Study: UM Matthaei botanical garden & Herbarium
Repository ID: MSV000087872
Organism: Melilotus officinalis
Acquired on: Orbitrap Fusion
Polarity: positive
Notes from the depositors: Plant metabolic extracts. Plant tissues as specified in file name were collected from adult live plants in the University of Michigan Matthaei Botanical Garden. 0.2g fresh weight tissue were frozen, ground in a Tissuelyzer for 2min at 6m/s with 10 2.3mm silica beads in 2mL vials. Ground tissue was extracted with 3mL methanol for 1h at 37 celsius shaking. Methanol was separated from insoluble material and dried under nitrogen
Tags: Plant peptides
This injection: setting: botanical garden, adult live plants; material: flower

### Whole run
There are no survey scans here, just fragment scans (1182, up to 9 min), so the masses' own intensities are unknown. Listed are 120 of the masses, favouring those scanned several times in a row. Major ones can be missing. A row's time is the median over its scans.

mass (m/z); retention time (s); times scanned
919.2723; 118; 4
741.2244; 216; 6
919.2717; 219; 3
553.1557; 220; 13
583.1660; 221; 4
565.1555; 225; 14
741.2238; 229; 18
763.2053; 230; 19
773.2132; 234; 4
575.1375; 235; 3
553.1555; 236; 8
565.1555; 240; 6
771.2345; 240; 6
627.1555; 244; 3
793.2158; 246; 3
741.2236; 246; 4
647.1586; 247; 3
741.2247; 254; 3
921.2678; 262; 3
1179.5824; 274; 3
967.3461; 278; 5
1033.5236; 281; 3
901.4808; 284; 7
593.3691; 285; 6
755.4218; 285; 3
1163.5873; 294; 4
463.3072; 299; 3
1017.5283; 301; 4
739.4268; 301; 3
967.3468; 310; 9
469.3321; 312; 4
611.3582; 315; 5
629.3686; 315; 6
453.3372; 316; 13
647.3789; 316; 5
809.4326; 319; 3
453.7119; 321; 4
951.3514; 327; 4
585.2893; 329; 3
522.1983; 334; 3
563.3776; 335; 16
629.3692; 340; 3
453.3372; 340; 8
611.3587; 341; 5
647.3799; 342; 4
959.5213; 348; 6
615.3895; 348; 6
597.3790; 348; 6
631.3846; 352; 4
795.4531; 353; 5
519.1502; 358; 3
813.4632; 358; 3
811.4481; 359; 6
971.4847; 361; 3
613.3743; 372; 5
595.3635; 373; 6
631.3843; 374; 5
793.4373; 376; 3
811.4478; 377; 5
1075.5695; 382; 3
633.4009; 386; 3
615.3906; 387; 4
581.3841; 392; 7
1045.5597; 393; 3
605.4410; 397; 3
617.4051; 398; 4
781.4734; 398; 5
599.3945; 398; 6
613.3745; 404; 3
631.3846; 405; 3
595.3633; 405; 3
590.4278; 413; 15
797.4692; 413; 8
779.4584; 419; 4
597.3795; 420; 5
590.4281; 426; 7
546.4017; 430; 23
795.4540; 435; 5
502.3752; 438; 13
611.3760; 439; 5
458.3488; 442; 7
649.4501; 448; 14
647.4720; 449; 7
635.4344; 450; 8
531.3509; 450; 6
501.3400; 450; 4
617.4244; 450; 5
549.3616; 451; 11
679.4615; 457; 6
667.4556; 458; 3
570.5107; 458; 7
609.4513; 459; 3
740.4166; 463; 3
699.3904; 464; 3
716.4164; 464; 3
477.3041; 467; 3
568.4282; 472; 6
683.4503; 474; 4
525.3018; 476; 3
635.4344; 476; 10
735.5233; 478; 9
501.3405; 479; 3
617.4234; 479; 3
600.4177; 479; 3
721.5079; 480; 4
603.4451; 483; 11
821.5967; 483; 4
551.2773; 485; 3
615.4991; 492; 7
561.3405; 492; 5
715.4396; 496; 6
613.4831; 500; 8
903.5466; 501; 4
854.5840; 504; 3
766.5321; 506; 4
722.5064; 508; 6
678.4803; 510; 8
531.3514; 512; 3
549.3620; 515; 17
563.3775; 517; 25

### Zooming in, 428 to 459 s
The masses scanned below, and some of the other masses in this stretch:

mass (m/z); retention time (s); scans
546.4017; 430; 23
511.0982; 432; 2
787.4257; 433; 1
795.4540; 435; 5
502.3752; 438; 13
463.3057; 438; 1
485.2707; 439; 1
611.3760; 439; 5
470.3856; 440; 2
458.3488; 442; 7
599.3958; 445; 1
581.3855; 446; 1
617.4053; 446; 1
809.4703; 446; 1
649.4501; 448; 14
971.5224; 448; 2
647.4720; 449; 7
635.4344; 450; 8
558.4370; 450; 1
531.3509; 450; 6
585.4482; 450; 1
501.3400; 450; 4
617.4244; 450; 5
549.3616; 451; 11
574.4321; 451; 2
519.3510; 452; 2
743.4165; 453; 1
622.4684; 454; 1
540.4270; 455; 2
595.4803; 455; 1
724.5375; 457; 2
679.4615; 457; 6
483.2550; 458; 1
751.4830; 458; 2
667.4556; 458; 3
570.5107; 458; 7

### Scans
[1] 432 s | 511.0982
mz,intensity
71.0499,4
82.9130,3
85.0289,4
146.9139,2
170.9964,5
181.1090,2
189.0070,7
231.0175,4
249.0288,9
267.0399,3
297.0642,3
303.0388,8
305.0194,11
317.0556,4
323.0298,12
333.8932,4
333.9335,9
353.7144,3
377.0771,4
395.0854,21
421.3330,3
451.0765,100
Mass differences fit C2H4O2 to 451.0765. Candidate ion formulas, none certain: C15H29O15P2+, score 0.13; C20H25NaO12P+, score 0.09.

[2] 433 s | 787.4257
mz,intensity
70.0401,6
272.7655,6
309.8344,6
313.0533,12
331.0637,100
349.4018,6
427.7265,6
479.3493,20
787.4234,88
Ion formula probably C41H64NaO13+.
Peak formulas, by exact mass: 787.4234 precursor; 479.3493 C30H48NaO3+; 331.0637 C11H16NaO10+; 313.0533 C11H14NaO9+
Ranked candidates for C41H64O13 [M+Na]+: Momordin Ic, CC1(C)CCC2(C(=O)O)CCC3(C)C(=CCC4C5(C)CCC(OC6OC(C(=O)O)C(O)C(OC7OCC(O)C(O)C7O)C6O)C(C)(C)C5CCC43C)C2C1 (0.27); CC1(C)CCC2(C(=O)O)CCC3(C)C(=CCC4C5(C)CCC(OC6OC(C(=O)O)C(O)C(O)C6OC6OCC(O)C(O)C6O)C(C)(C)C5CCC43C)C2C1 (0.18); Narcissiflorine, CC1(C)CCC2(C(=O)O)CCC3(C)C(=CCC4C5(C)CCC(OC6OC(C(=O)O)C(OC7OC(CO)C(O)C7O)C(O)C6O)C(C)(C)C5CCC43C)C2C1 (0.13); CC1CCC2(C(=O)O)CCC3(C)C(=CCC4C5(C)CCC(OC6OC(C(=O)O)C(O)C(O)C6OC6OCC(O)C(O)C6O)C(C)(C)C5CCC43C)C2C1C (0.06); not listed (0.36)

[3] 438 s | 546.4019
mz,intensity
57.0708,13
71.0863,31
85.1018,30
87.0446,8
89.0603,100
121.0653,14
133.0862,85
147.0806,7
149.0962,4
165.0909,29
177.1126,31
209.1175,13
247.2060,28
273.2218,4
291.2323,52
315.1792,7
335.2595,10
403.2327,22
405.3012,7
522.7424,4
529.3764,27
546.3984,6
[M+NH4]+ of C29H52O8; a weak lead is CCCCCCCCCc1ccc(OCCOCCOCCOCCOCCOCCOCCO)cc1 or something close to it. Class: Benzene and substituted derivatives.
Peak formulas, by exact mass: 546.3984 precursor; 529.3764 C29H53O8+ (loss of NH3); 403.2327 C20H35O8+ (loss of C9H21N); 315.1792 C16H27O6+; 291.2323 C19H31O2+; 273.2218 C19H29O+; 247.2060 C17H27O+; 209.1175 C12H17O3+; 165.0909 C10H13O2+; 149.0962 C10H13O+; 147.0806 C10H11O+; 121.0653 C8H9O+; 87.0446 C4H7O2+; 85.1018 C6H13+; 71.0863 C5H11+; 57.0708 C4H9+
Ranked candidates for C29H52O8 [M+NH4]+: CCCCCCCCCc1ccc(OCCOCCOCCOCCOCCOCCOCCO)cc1 (0.22); CCCCCCC(C)(C)c1ccc(OCCOCCOCCOCCOCCOCCOCCO)cc1 (0.18); not listed (0.60)

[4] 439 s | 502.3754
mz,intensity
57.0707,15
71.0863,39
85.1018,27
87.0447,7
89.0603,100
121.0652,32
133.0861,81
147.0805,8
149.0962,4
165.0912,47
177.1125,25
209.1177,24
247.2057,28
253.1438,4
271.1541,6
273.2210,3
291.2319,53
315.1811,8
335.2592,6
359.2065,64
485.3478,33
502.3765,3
C27H52NO7+; most likely C27H48O7 as [M+NH4]+. No structure assigned. Class: Benzene and substituted derivatives.
Peak formulas, by exact mass: 502.3765 precursor; 485.3478 C27H49O7+ (loss of NH3); 359.2065 C18H31O7+ (loss of C9H21N); 315.1811 C16H27O6+ (loss of C11H25NO); 271.1541 C14H23O5+; 253.1438 C14H21O4+; 247.2057 C17H27O+; 209.1177 C12H17O3+; 165.0912 C10H13O2+; 147.0805 C10H11O+; 121.0652 C8H9O+; 87.0447 C4H7O2+; 85.1018 C6H13+; 71.0863 C5H11+; 57.0707 C4H9+
Ranked candidates for C27H48O7 [M+NH4]+: CCCCCCC(C)(C)c1ccc(OCCOCCOCCOCCOCCOCCO)cc1 (0.21); CCCCCCCCCc1ccc(OCCOCCOCCOCCOCCOCCO)cc1 (0.14); not listed (0.65)

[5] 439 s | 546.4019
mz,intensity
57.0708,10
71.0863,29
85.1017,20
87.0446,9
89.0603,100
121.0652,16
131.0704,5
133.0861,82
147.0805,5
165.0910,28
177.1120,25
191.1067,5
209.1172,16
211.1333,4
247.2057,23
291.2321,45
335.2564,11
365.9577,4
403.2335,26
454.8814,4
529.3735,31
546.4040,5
[M+NH4]+ of C29H52O8; a weak lead is CCCCCCCCCc1ccc(OCCOCCOCCOCCOCCOCCOCCO)cc1 or something close to it. Class: Benzene and substituted derivatives.
Peak formulas, by exact mass: 546.4040 precursor; 529.3735 C29H53O8+ (loss of NH3); 403.2335 C20H35O8+ (loss of C9H21N); 291.2321 C19H31O2+; 247.2057 C17H27O+; 211.1333 C12H19O3+; 209.1172 C12H17O3+; 191.1067 C12H15O2+; 165.0910 C10H13O2+; 147.0805 C10H11O+; 131.0704 C6H11O3+; 121.0652 C8H9O+; 87.0446 C4H7O2+; 85.1017 C6H13+; 71.0863 C5H11+; 57.0708 C4H9+
Ranked candidates for C29H52O8 [M+NH4]+: CCCCCCCCCc1ccc(OCCOCCOCCOCCOCCOCCOCCO)cc1 (0.22); CCCCCCC(C)(C)c1ccc(OCCOCCOCCOCCOCCOCCOCCO)cc1 (0.18); not listed (0.60)

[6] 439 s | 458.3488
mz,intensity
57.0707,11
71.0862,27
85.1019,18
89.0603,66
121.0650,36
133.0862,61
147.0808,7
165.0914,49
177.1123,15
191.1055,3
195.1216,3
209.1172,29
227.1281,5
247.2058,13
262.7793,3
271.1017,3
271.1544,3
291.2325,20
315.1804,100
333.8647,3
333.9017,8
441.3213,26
C25H48NO6+; most likely C25H44O6 as [M+NH4]+. No structure assigned. Class: Benzene and substituted derivatives.
Peak formulas, by exact mass: 441.3213 C25H45O6+ (loss of NH3); 315.1804 C16H27O6+ (loss of C9H21N); 247.2058 C17H27O+; 227.1281 C12H19O4+; 209.1172 C12H17O3+; 165.0914 C10H13O2+; 147.0808 C10H11O+; 121.0650 C8H9O+; 85.1019 C6H13+; 71.0862 C5H11+; 57.0707 C4H9+
Ranked candidates for C25H44O6 [M+NH4]+: CCCCCCC(C)(C)c1ccc(OCCOCCOCCOCCOCCO)cc1 (0.28); CCCCCCCCCc1ccc(OCCOCCOCCOCCOCCO)cc1 (0.14); not listed (0.58)

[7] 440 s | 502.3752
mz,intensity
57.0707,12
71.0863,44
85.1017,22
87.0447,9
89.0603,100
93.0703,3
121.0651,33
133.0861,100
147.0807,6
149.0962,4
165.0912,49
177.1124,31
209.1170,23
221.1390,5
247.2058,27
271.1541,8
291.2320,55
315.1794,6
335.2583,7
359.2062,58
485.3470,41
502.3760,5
C27H52NO7+; most likely C27H48O7 as [M+NH4]+. No structure assigned. Class: Benzene and substituted derivatives.
Peak formulas, by exact mass: 502.3760 precursor; 485.3470 C27H49O7+ (loss of NH3); 359.2062 C18H31O7+ (loss of C9H21N); 315.1794 C16H27O6+ (loss of C11H25NO); 271.1541 C14H23O5+; 247.2058 C17H27O+; 209.1170 C12H17O3+; 165.0912 C10H13O2+; 147.0807 C10H11O+; 121.0651 C8H9O+; 87.0447 C4H7O2+; 85.1017 C6H13+; 71.0863 C5H11+; 57.0707 C4H9+
Ranked candidates for C27H48O7 [M+NH4]+: CCCCCCC(C)(C)c1ccc(OCCOCCOCCOCCOCCOCCO)cc1 (0.21); CCCCCCCCCc1ccc(OCCOCCOCCOCCOCCOCCO)cc1 (0.14); not listed (0.65)

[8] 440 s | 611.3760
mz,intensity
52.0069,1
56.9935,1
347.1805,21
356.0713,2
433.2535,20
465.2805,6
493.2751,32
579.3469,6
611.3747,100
Candidate ion formulas, none certain: C40H51O5+, score 0.08.

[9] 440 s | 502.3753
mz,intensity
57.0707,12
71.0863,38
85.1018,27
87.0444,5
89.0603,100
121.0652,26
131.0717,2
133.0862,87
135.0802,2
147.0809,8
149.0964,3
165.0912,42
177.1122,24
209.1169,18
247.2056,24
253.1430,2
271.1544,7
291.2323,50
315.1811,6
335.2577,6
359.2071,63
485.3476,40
C27H52NO7+; most likely C27H48O7 as [M+NH4]+. No structure assigned. Class: Benzene and substituted derivatives.
Peak formulas, by exact mass: 485.3476 C27H49O7+ (loss of NH3); 359.2071 C18H31O7+ (loss of C9H21N); 315.1811 C16H27O6+ (loss of C11H25NO); 271.1544 C14H23O5+; 247.2056 C17H27O+; 209.1169 C12H17O3+; 165.0912 C10H13O2+; 147.0809 C10H11O+; 121.0652 C8H9O+; 87.0444 C4H7O2+; 85.1018 C6H13+; 71.0863 C5H11+; 57.0707 C4H9+
Ranked candidates for C27H48O7 [M+NH4]+: CCCCCCC(C)(C)c1ccc(OCCOCCOCCOCCOCCOCCO)cc1 (0.21); CCCCCCCCCc1ccc(OCCOCCOCCOCCOCCOCCO)cc1 (0.14); not listed (0.65)

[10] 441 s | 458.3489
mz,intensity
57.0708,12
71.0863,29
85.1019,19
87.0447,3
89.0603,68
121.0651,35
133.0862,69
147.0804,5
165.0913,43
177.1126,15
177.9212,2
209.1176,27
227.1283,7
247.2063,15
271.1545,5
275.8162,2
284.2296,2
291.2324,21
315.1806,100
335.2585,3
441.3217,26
C25H48NO6+; most likely C25H44O6 as [M+NH4]+. No structure assigned. Class: Benzene and substituted derivatives.
Peak formulas, by exact mass: 441.3217 C25H45O6+ (loss of NH3); 315.1806 C16H27O6+ (loss of C9H21N); 271.1545 C14H23O5+ (loss of C11H25NO); 247.2063 C17H27O+; 227.1283 C12H19O4+; 209.1176 C12H17O3+; 165.0913 C10H13O2+; 147.0804 C10H11O+; 121.0651 C8H9O+; 85.1019 C6H13+; 71.0863 C5H11+; 57.0708 C4H9+
Ranked candidates for C25H44O6 [M+NH4]+: CCCCCCC(C)(C)c1ccc(OCCOCCOCCOCCOCCO)cc1 (0.28); CCCCCCCCCc1ccc(OCCOCCOCCOCCOCCO)cc1 (0.14); not listed (0.58)

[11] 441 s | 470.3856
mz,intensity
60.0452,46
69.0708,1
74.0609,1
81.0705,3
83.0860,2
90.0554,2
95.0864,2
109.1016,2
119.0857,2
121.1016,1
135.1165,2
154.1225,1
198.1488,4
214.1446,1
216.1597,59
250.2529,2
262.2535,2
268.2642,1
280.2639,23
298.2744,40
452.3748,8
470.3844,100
Tentatively the lipid Cer 27:2;O4 (C27H51NO5, [M+H]+).
Peak formulas, by exact mass: 470.3844 precursor; 452.3748 C27H50NO4+ (loss of H2O); 298.2744 C18H36NO2+ (loss of C9H16O3); 280.2639 C18H34NO+ (loss of C9H18O4); 216.1597 C11H22NO3+; 198.1488 C11H20NO2+; 81.0705 C6H9+; 60.0452 C2H6NO+

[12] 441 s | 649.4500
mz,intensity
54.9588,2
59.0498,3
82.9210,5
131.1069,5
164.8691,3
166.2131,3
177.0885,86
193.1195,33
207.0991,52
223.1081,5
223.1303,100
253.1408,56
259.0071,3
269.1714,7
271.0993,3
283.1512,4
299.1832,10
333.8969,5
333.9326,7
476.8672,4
Low-mass fragments fit 131.1069 C7H15O2+. Candidate ion formulas, none certain: C32H66NaO11+, score 0.16.

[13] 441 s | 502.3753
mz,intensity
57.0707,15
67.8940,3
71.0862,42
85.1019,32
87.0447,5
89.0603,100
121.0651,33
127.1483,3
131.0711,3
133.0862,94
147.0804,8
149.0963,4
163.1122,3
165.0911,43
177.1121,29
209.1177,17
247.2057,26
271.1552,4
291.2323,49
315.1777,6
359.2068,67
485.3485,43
C27H52NO7+; most likely C27H48O7 as [M+NH4]+. No structure assigned. Class: Benzene and substituted derivatives.
Peak formulas, by exact mass: 485.3485 C27H49O7+ (loss of NH3); 359.2068 C18H31O7+ (loss of C9H21N); 271.1552 C14H23O5+; 247.2057 C17H27O+; 209.1177 C12H17O3+; 165.0911 C10H13O2+; 149.0963 C10H13O+; 147.0804 C10H11O+; 121.0651 C8H9O+; 87.0447 C4H7O2+; 85.1019 C6H13+; 71.0862 C5H11+; 57.0707 C4H9+
Ranked candidates for C27H48O7 [M+NH4]+: CCCCCCC(C)(C)c1ccc(OCCOCCOCCOCCOCCOCCO)cc1 (0.21); CCCCCCCCCc1ccc(OCCOCCOCCOCCOCCOCCO)cc1 (0.14); not listed (0.65)

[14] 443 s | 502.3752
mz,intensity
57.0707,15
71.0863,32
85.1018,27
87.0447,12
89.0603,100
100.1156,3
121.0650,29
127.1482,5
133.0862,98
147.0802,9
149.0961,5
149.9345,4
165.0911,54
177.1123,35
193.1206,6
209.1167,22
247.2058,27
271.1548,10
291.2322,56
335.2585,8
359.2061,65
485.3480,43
C27H52NO7+; most likely C27H48O7 as [M+NH4]+. No structure assigned. Class: Benzene and substituted derivatives.
Peak formulas, by exact mass: 485.3480 C27H49O7+ (loss of NH3); 359.2061 C18H31O7+ (loss of C9H21N); 271.1548 C14H23O5+; 247.2058 C17H27O+; 209.1167 C12H17O3+; 165.0911 C10H13O2+; 149.0961 C10H13O+; 147.0802 C10H11O+; 127.1482 C9H19+; 121.0650 C8H9O+; 87.0447 C4H7O2+; 85.1018 C6H13+; 71.0863 C5H11+; 57.0707 C4H9+
Ranked candidates for C27H48O7 [M+NH4]+: CCCCCCC(C)(C)c1ccc(OCCOCCOCCOCCOCCOCCO)cc1 (0.21); CCCCCCCCCc1ccc(OCCOCCOCCOCCOCCOCCO)cc1 (0.14); not listed (0.65)

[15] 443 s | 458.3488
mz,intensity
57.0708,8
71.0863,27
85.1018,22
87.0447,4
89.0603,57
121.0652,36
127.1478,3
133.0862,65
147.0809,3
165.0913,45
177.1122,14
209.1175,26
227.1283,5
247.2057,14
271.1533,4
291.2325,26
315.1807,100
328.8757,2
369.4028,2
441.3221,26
C25H48NO6+; most likely C25H44O6 as [M+NH4]+. No structure assigned. Class: Benzene and substituted derivatives.
Peak formulas, by exact mass: 441.3221 C25H45O6+ (loss of NH3); 315.1807 C16H27O6+ (loss of C9H21N); 247.2057 C17H27O+; 227.1283 C12H19O4+; 209.1175 C12H17O3+; 165.0913 C10H13O2+; 121.0652 C8H9O+; 87.0447 C4H7O2+; 85.1018 C6H13+; 71.0863 C5H11+; 57.0708 C4H9+
Ranked candidates for C25H44O6 [M+NH4]+: CCCCCCC(C)(C)c1ccc(OCCOCCOCCOCCOCCO)cc1 (0.28); CCCCCCCCCc1ccc(OCCOCCOCCOCCOCCO)cc1 (0.14); not listed (0.58)

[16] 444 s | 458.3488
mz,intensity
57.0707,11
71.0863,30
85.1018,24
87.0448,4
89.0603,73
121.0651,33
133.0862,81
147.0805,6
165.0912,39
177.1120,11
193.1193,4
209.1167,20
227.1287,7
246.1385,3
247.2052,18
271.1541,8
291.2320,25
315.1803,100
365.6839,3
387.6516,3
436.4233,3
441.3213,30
C25H48NO6+; most likely C25H44O6 as [M+NH4]+. No structure assigned. Class: Benzene and substituted derivatives.
Peak formulas, by exact mass: 441.3213 C25H45O6+ (loss of NH3); 315.1803 C16H27O6+ (loss of C9H21N); 271.1541 C14H23O5+ (loss of C11H25NO); 247.2052 C17H27O+; 227.1287 C12H19O4+; 209.1167 C12H17O3+; 165.0912 C10H13O2+; 147.0805 C10H11O+; 121.0651 C8H9O+; 85.1018 C6H13+; 71.0863 C5H11+; 57.0707 C4H9+
Ranked candidates for C25H44O6 [M+NH4]+: CCCCCCC(C)(C)c1ccc(OCCOCCOCCOCCOCCO)cc1 (0.28); CCCCCCCCCc1ccc(OCCOCCOCCOCCOCCO)cc1 (0.14); not listed (0.58)

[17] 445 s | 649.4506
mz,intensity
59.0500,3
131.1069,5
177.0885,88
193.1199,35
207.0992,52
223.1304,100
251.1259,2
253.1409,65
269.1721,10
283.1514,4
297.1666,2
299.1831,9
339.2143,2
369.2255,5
Low-mass fragments fit 131.1069 C7H15O2+. Candidate ion formulas, none certain: C32H66NaO11+, score 0.14.

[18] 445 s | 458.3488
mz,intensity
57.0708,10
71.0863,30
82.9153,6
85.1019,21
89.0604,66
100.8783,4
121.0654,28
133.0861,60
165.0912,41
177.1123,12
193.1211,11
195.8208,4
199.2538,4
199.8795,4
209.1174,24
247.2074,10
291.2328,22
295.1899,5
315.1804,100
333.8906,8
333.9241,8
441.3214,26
C25H48NO6+; most likely C25H44O6 as [M+NH4]+. No structure assigned. Class: Benzene and substituted derivatives.
Peak formulas, by exact mass: 441.3214 C25H45O6+ (loss of NH3); 315.1804 C16H27O6+ (loss of C9H21N); 209.1174 C12H17O3+; 165.0912 C10H13O2+; 121.0654 C8H9O+; 85.1019 C6H13+; 71.0863 C5H11+; 57.0708 C4H9+
Ranked candidates for C25H44O6 [M+NH4]+: CCCCCCC(C)(C)c1ccc(OCCOCCOCCOCCOCCO)cc1 (0.28); CCCCCCCCCc1ccc(OCCOCCOCCOCCOCCO)cc1 (0.14); not listed (0.58)

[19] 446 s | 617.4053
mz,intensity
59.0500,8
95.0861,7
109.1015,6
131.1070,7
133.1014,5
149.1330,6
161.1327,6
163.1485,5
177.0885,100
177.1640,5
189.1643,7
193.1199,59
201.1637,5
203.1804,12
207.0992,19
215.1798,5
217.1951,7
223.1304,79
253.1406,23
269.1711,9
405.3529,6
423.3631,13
Composition C36H57O8+; not identified further. A better scan would help confirm this. Some main peaks are unassigned, so the spectrum may be mixed.

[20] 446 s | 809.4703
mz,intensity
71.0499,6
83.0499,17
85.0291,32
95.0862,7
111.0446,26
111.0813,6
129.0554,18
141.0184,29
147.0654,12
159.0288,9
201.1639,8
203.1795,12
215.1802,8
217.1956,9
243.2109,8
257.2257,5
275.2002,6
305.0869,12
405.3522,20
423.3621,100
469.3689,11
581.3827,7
C43H69O14+; most likely C43H68O14 as [M+H]+. No structure assigned.
Peak formulas, by exact mass: 581.3827 C36H53O6+; 469.3689 C31H49O3+; 423.3621 C30H47O+; 405.3522 C30H45+; 305.0869 C12H17O9+; 275.2002 C18H27O2+; 257.2257 C19H29+; 243.2109 C18H27+; 217.1956 C16H25+; 215.1802 C16H23+; 203.1795 C15H23+; 201.1639 C15H21+; 159.0288 C6H7O5+; 147.0654 C6H11O4+; 141.0184 C6H5O4+; 129.0554 C6H9O3+; 111.0813 C7H11O+; 111.0446 C6H7O2+; 95.0862 C7H11+; 85.0291 C4H5O2+; 83.0499 C5H7O+; 71.0499 C4H7O+

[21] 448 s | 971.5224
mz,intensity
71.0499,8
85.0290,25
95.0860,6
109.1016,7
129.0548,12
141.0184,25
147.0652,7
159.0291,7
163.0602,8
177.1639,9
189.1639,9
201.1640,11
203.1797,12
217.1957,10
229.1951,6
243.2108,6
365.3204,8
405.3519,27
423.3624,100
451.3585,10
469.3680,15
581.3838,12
C49H79O19+; most likely C49H78O19 as [M+H]+. No structure assigned.
Peak formulas, by exact mass: 581.3838 C36H53O6+; 469.3680 C31H49O3+; 451.3585 C31H47O2+; 423.3624 C30H47O+; 405.3519 C30H45+; 365.3204 C27H41+; 243.2108 C18H27+; 229.1951 C17H25+; 217.1957 C16H25+; 203.1797 C15H23+; 201.1640 C15H21+; 189.1639 C14H21+; 177.1639 C13H21+; 163.0602 C6H11O5+; 159.0291 C6H7O5+; 147.0652 C6H11O4+; 141.0184 C6H5O4+; 129.0548 C6H9O3+; 109.1016 C8H13+; 95.0860 C7H11+; 85.0290 C4H5O2+; 71.0499 C4H7O+

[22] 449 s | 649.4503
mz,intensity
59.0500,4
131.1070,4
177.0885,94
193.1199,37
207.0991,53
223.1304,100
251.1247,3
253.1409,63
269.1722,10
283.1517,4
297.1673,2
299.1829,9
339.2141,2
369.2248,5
Candidate ion formulas, none certain: C32H66NaO11+, score 0.15.

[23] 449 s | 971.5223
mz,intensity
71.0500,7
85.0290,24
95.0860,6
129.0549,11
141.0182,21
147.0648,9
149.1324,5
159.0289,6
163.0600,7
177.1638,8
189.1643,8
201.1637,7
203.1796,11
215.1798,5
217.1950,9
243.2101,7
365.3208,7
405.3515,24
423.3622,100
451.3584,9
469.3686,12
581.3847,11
C49H79O19+; most likely C49H78O19 as [M+H]+. No structure assigned.
Peak formulas, by exact mass: 581.3847 C36H53O6+; 469.3686 C31H49O3+; 451.3584 C31H47O2+; 423.3622 C30H47O+; 405.3515 C30H45+; 365.3208 C27H41+; 243.2101 C18H27+; 217.1950 C16H25+; 215.1798 C16H23+; 203.1796 C15H23+; 201.1637 C15H21+; 189.1643 C14H21+; 177.1638 C13H21+; 163.0600 C6H11O5+; 159.0289 C6H7O5+; 149.1324 C11H17+; 147.0648 C6H11O4+; 141.0182 C6H5O4+; 129.0549 C6H9O3+; 95.0860 C7H11+; 85.0290 C4H5O2+; 71.0500 C4H7O+

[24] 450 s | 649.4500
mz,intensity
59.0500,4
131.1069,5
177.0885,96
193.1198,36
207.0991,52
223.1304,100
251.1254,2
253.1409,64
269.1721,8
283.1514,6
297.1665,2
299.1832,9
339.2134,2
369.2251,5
Low-mass fragments fit 131.1069 C7H15O2+. Candidate ion formulas, none certain: C32H66NaO11+, score 0.15.

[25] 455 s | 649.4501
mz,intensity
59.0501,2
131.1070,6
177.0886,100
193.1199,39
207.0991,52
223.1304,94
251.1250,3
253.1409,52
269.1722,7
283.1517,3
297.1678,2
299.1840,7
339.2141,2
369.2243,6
Ion formula probably C32H66NaO11+. Another ion of the same compound would help confirm this.
Peak formulas, by exact mass: 269.1722 C13H26NaO4+; 131.1070 C7H15O2+

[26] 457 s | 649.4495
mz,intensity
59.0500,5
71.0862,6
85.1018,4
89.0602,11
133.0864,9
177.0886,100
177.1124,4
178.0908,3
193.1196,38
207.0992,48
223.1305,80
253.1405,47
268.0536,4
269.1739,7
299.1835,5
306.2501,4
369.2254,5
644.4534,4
Ion formula probably C32H66NaO11+. Another ion of the same compound would help confirm this.
Peak formulas, by exact mass: 299.1835 C14H28NaO5+; 133.0864 C6H13O3+; 89.0602 C4H9O2+; 71.0862 C5H11+; 59.0500 C3H7O+

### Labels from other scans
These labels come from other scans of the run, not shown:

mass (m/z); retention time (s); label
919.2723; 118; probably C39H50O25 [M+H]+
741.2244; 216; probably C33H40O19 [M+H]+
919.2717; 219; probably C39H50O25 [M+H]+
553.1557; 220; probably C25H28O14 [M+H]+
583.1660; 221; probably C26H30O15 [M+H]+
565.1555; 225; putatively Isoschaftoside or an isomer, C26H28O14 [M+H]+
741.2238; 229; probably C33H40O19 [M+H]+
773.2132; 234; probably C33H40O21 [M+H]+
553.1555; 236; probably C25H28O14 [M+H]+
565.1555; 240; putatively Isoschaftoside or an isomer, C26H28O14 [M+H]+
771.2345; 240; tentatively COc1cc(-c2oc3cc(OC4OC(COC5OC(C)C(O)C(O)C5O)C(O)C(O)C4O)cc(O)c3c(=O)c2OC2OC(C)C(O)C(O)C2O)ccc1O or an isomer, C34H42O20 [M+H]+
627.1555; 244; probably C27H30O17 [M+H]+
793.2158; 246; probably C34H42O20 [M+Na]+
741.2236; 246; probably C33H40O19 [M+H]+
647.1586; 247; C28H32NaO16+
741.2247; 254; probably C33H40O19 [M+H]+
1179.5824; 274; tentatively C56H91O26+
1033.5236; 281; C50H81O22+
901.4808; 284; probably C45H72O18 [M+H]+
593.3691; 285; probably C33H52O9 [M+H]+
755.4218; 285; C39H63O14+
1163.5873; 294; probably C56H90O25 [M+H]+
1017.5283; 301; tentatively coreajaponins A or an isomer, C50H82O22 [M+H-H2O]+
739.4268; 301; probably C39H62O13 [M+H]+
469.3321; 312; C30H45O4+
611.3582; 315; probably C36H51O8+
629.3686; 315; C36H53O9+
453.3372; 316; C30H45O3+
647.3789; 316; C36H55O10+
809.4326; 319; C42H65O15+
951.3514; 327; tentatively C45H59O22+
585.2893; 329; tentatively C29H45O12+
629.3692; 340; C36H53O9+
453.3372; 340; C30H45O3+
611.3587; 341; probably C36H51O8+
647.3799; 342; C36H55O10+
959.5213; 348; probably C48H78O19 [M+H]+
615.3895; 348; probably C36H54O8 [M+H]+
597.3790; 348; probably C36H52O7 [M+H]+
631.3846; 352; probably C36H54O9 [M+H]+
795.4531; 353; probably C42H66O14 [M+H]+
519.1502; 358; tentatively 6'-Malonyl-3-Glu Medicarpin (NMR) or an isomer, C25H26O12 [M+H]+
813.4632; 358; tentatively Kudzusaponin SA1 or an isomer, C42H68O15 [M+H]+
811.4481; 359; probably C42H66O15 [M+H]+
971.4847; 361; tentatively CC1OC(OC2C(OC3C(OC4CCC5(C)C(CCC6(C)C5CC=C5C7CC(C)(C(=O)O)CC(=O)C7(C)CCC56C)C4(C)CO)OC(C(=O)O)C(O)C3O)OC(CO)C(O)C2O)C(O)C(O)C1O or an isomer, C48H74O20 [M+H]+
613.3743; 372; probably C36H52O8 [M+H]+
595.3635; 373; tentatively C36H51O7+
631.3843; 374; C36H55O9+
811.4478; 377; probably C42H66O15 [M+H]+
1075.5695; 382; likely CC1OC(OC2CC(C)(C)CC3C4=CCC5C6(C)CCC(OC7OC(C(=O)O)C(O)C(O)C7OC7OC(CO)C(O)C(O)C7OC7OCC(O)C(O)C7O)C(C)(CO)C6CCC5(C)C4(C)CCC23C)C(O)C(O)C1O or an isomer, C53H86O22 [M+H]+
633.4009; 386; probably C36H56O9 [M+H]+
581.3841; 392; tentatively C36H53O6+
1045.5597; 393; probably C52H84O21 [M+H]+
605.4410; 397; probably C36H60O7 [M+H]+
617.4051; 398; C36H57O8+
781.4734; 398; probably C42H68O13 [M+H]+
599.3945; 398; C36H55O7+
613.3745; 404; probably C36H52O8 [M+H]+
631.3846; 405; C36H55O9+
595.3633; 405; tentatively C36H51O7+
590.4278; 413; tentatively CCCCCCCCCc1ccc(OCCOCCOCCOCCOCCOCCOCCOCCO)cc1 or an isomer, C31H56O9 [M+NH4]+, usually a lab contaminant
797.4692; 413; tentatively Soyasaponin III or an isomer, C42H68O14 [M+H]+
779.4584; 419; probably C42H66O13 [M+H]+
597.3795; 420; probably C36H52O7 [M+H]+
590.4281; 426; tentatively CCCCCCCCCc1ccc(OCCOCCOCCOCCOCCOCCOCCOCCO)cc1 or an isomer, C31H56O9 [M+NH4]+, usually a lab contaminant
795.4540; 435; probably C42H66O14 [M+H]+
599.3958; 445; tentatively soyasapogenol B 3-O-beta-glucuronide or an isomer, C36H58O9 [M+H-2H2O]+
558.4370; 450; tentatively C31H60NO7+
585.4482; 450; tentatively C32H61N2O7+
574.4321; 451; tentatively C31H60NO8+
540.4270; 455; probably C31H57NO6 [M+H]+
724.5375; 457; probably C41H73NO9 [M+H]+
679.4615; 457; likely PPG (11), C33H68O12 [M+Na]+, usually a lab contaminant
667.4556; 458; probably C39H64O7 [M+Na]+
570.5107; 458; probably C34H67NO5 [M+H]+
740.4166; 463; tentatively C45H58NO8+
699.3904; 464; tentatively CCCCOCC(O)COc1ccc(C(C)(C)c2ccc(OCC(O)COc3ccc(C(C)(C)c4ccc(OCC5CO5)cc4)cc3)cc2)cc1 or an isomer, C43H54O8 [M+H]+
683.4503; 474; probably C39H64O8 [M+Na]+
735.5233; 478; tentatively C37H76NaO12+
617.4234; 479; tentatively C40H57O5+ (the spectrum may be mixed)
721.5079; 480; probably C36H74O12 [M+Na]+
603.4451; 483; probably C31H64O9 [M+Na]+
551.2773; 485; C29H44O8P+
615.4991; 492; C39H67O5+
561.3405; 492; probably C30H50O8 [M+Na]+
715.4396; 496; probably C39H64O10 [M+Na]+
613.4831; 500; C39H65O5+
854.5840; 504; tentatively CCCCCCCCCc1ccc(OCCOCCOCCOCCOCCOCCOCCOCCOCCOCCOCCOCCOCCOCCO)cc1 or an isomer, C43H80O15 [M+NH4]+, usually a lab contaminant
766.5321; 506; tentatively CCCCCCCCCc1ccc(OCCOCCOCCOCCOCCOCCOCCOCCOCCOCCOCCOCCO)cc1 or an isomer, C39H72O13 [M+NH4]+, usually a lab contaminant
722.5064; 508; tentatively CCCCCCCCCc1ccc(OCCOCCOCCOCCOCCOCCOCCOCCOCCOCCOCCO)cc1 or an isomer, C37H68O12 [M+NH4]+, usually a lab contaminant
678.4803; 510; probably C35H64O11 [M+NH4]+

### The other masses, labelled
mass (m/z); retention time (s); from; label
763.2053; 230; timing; probably [M+Na]+ of the molecule that gives 741.2238 (C33H40O19)
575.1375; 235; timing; probably [M+Na]+ of the molecule that gives 553.1555 (C25H28O14)
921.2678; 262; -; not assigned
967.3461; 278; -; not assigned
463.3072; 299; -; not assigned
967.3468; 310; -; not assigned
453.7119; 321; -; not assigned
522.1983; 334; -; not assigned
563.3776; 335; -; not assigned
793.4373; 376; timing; probably [M+H-H2O]+ of the molecule that gives 811.4478 (C42H66O15)
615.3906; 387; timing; probably [M+H-H2O]+ of the molecule that gives 633.4009 (C36H56O9)
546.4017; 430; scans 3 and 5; tentatively CCCCCCCCCc1ccc(OCCOCCOCCOCCOCCOCCOCCO)cc1 or an isomer, C29H52O8 [M+NH4]+, usually a lab contaminant
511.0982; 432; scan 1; not assigned
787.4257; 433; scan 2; tentatively C41H64NaO13+
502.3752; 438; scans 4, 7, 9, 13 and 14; probably C27H48O7 [M+NH4]+
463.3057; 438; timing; probably [M+Na]+ of the molecule that gives 458.3488 (C25H44O6)
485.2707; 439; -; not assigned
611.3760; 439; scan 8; not assigned
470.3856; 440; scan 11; tentatively Cer 27:2;O4, C27H51NO5 [M+H]+
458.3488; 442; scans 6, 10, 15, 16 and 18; probably C25H44O6 [M+NH4]+
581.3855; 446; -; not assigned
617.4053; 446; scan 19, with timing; probably [M+H-H2O]+ of the molecule that gives 599.3958 (tentatively soyasapogenol B 3-O-beta-glucuronide or an isomer)
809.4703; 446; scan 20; probably C43H68O14 [M+H]+
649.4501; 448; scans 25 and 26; tentatively C32H66NaO11+
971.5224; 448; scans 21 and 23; probably C49H78O19 [M+H]+
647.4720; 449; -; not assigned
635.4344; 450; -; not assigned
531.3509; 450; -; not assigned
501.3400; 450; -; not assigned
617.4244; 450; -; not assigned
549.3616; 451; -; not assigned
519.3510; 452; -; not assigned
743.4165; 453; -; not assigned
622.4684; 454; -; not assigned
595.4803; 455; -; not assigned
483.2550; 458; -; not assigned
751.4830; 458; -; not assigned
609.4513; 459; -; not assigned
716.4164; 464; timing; probably [M+NH4]+ of the molecule that gives 699.3904 (C43H54O8)
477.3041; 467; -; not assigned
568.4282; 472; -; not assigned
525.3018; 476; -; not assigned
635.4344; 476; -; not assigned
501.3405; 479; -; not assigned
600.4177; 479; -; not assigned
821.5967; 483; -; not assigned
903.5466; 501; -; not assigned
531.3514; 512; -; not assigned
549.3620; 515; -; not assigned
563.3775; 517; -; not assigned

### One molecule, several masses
- At 229 s, 2 masses probably come from one molecule, C33H40O19: 741.2238 [M+H]+ and 763.2053 [M+Na]+.
- At 236 s, 2 masses probably come from one molecule, C25H28O14: 553.1555 [M+H]+ and 575.1375 [M+Na]+.
- At 377 s, 2 masses probably come from one molecule, C42H66O15: 811.4478 [M+H]+ and 793.4373 [M+H-H2O]+.
- At 386 s, 2 masses probably come from one molecule, C36H56O9: 633.4009 [M+H]+ and 615.3906 [M+H-H2O]+.
- At 442 s, 2 masses probably come from one molecule, C25H44O6: 458.3488 [M+NH4]+ and 463.3057 [M+Na]+.
- At 445 s, 2 masses probably come from one molecule, tentatively soyasapogenol B 3-O-beta-glucuronide or an isomer (C36H58O9): 599.3958 [M+H-2H2O]+ and 617.4053 [M+H-H2O]+.
- At 464 s, 2 masses probably come from one molecule, tentatively CCCCOCC(O)COc1ccc(C(C)(C)c2ccc(OCC(O)COc3ccc(C(C)(C)c4ccc(OCC5CO5)cc4)cc3)cc2)cc1 or an isomer (C43H54O8): 699.3904 [M+H]+ and 716.4164 [M+NH4]+.